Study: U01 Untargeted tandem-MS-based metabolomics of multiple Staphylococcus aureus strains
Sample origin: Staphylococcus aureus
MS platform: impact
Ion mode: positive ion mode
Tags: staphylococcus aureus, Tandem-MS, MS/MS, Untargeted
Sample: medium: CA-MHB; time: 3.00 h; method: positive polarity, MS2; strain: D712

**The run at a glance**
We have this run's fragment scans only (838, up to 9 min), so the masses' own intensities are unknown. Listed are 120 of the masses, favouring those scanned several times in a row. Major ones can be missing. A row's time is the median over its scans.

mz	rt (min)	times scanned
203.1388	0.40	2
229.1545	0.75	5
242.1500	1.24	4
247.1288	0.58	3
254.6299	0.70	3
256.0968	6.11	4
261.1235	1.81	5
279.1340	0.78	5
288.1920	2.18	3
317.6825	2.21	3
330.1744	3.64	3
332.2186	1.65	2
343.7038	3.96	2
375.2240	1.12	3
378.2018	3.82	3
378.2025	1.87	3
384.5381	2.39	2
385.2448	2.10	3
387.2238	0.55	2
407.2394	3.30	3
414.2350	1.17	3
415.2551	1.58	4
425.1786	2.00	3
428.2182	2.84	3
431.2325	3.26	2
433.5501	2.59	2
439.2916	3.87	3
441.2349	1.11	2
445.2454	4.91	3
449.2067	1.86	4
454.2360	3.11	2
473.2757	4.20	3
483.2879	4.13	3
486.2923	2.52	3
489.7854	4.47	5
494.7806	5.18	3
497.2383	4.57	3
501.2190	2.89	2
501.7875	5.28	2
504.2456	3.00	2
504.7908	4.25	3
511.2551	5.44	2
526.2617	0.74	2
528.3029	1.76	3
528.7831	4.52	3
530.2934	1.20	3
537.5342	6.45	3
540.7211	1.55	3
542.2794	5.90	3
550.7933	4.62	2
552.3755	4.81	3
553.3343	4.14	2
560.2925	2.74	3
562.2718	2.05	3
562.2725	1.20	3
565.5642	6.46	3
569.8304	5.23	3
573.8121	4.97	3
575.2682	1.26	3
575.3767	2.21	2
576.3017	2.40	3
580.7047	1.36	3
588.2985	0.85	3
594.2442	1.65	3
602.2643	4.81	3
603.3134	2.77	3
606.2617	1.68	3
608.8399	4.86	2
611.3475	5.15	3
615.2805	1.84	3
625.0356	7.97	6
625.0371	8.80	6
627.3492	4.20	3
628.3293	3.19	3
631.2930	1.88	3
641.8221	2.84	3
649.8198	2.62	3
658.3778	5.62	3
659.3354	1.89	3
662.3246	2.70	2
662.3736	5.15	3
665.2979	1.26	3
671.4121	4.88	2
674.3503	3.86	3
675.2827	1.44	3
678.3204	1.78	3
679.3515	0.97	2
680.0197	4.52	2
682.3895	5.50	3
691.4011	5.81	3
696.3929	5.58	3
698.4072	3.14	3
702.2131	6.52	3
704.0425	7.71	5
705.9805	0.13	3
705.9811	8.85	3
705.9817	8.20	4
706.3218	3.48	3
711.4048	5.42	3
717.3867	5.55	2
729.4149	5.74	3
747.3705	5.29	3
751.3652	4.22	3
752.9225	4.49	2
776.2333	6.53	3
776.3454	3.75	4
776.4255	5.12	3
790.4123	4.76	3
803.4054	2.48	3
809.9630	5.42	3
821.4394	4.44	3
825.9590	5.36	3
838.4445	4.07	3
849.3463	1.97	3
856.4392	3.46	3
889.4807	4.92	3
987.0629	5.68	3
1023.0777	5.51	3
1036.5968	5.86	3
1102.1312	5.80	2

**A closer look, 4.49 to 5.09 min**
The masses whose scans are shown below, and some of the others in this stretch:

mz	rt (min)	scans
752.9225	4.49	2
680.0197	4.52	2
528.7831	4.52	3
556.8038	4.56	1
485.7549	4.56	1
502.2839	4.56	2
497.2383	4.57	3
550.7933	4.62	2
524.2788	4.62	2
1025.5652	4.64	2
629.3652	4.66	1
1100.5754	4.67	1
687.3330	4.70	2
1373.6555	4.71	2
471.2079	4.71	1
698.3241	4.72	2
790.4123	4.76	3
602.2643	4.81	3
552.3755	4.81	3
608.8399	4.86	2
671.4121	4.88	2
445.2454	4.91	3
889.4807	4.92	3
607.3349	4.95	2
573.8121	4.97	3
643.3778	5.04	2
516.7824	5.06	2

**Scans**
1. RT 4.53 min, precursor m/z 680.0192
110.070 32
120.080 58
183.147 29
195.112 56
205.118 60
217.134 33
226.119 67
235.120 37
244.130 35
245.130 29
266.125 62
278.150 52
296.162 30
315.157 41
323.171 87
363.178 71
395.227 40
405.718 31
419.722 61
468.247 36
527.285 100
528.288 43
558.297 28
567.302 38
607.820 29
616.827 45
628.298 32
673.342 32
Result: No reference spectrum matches. No confident formula. Low-mass fragments fit 120.080 C8H10N+. Often a marker: 120.080 (phenylalanine immonium); isomers are possible.

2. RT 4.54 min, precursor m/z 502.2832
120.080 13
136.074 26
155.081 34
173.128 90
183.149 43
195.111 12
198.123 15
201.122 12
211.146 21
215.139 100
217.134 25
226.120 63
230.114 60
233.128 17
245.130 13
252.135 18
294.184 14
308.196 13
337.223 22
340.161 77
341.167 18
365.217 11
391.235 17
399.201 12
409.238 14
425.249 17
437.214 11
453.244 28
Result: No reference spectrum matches. No confident formula. Low-mass fragments fit 120.080 C8H10N+.

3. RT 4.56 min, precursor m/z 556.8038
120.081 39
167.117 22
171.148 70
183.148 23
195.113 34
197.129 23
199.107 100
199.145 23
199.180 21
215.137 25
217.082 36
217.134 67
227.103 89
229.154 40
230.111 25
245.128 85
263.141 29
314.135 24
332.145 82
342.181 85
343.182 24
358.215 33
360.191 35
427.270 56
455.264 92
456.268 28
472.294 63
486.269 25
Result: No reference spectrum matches. No confident formula. Low-mass fragments fit 120.081 C8H10N+. Often a marker: 120.081 (phenylalanine immonium); isomers are possible.

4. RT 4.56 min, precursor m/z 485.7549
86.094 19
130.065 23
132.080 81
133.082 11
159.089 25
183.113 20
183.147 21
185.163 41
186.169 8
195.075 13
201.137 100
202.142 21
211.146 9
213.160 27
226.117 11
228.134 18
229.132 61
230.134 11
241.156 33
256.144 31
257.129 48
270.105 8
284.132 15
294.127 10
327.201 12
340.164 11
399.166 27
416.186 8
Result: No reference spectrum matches. No confident formula. Low-mass fragments fit 130.065 C9H8N+. Often a marker: 130.065 (indole methylene); isomers are possible.

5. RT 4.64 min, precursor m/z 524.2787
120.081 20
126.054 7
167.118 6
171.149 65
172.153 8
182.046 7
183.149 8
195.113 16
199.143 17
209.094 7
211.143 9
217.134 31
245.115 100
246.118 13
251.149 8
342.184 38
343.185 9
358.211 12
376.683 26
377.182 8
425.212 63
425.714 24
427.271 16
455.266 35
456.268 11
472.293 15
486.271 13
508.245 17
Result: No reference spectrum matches. No confident formula. Low-mass fragments fit 167.118 C9H15N2O+, 120.081 C8H10N+. Often a marker: 120.081 (phenylalanine immonium); isomers are possible.

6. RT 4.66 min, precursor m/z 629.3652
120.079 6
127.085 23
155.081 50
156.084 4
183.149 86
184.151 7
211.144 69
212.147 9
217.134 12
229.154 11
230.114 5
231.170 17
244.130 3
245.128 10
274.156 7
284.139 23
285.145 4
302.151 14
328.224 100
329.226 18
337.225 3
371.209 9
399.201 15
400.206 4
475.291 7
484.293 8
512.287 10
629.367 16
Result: Tentatively CCC(C)C(NC(=O)C1CCCN1C(=O)C(Cc1ccccc1)NC(=O)C1CCCN1C(=O)CN)C(=O)NC(C(=O)O)C(C)C or a related isomer (C32H48N6O7, [M+H]+). Class: Polypeptides.
Structure candidates for C32H48N6O7 [M+H]+, most likely first: CCC(C)C(NC(=O)C1CCCN1C(=O)C(Cc1ccccc1)NC(=O)C1CCCN1C(=O)CN)C(=O)NC(C(=O)O)C(C)C, p=0.42; CC(C)CC(NC(=O)C1CCCN1C(=O)C(Cc1ccccc1)NC(=O)C1CCCN1C(=O)CN)C(=O)NC(C(=O)O)C(C)C (in silico), p=0.07; not listed, p=0.51
Assigned peaks: 120.079 C8H10N+; 127.085 C6H11N2O+; 155.081 C7H11N2O2+; 183.149 C10H19N2O+; 211.144 C11H19N2O2+; 217.134 C13H17N2O+; 229.154 C11H21N2O3+; 231.170 C11H23N2O3+; 245.128 C14H17N2O2+; 274.156 C20H20N+; 284.139 C16H18N3O2+; 399.201 C21H27N4O4+; 629.367 precursor

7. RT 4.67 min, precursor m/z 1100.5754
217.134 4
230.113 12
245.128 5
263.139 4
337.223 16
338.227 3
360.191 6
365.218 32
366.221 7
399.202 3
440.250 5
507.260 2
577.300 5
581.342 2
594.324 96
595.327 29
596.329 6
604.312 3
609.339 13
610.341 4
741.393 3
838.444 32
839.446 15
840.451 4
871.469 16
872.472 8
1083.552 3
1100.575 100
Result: The ion is C55H78N11O13+. Class: Carboxylic acids and derivatives.
Assigned peaks: 217.134 C13H17N2O+; 263.139 C14H19N2O3+; 1100.575 precursor

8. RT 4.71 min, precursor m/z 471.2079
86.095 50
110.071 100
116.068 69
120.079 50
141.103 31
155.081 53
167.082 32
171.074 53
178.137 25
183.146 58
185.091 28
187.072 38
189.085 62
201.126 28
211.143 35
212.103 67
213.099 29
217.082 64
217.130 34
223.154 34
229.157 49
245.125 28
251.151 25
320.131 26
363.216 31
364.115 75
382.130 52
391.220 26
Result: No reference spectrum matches. No confident formula. Low-mass fragments fit 86.095 C5H12N+. Often a marker: 86.095 (leucine or isoleucine immonium); isomers are possible.

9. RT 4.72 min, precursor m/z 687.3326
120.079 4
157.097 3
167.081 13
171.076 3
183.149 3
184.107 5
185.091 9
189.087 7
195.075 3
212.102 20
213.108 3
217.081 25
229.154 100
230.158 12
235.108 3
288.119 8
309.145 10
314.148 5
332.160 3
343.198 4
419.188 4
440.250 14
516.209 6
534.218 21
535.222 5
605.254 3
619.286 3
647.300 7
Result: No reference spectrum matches. No confident formula.

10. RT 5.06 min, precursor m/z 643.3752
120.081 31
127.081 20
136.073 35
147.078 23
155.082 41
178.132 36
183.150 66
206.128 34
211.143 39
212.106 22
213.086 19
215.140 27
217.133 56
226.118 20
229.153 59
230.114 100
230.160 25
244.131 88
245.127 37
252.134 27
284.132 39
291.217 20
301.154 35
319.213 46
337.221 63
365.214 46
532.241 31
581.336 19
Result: Ion formula probably C33H51N6O7+. This scan alone may not settle the call.
Structure candidates for C33H50N6O7 [M+H]+, most likely first: CCC(C)C(NC(=O)C1CCCN1C(=O)C(Cc1ccccc1)NC(=O)C1CCCN1C(=O)CN)C(=O)NC(CC(C)C)C(=O)O, p=0.06; CCC(C)C(NC(=O)C(NC(=O)C1CCCN1C(=O)C(Cc1ccccc1)NC(=O)C1CCCN1C(=O)CN)C(C)CC)C(=O)O, p=0.05; not listed, p=0.89
Assigned peaks: 120.081 C8H10N+; 155.082 C7H11N2O2+; 178.132 C10H16N3+; 206.128 C11H16N3O+; 211.143 C11H19N2O2+; 212.106 C14H14NO+; 217.133 C13H17N2O+; 226.118 C10H16N3O3+; 229.153 C11H21N2O3+; 230.160 C9H20N5O2+; 244.131 C15H18NO2+; 245.127 C14H17N2O2+; 252.134 C12H18N3O3+; 301.154 C17H21N2O3+

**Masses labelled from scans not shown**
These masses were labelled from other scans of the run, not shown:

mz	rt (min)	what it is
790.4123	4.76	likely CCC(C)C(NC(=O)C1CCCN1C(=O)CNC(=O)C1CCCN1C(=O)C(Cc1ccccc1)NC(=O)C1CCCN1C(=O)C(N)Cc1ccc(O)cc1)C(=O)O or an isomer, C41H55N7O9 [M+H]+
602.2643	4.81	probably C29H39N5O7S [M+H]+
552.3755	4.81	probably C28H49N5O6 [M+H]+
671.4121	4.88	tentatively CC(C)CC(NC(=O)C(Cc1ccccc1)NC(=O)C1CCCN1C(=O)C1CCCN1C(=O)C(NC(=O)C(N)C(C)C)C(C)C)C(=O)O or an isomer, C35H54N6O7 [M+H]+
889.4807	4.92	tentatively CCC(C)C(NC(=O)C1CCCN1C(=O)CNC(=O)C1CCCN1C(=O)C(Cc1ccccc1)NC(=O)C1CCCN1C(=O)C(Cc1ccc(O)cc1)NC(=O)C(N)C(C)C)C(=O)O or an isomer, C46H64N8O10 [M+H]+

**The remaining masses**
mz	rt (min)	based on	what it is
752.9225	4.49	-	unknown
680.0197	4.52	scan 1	unknown
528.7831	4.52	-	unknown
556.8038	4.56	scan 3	unknown
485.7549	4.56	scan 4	unknown
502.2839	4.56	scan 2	unknown
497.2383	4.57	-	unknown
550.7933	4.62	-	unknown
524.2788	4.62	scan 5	unknown
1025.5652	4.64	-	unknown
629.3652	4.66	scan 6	tentatively CCC(C)C(NC(=O)C1CCCN1C(=O)C(Cc1ccccc1)NC(=O)C1CCCN1C(=O)CN)C(=O)NC(C(=O)O)C(C)C or an isomer, C32H48N6O7 [M+H]+
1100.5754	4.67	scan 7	C55H78N11O13+
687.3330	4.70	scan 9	unknown
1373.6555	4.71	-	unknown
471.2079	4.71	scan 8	unknown
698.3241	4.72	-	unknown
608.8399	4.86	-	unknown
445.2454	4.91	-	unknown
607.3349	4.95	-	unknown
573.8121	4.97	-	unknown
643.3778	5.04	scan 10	tentatively C33H51N6O7+
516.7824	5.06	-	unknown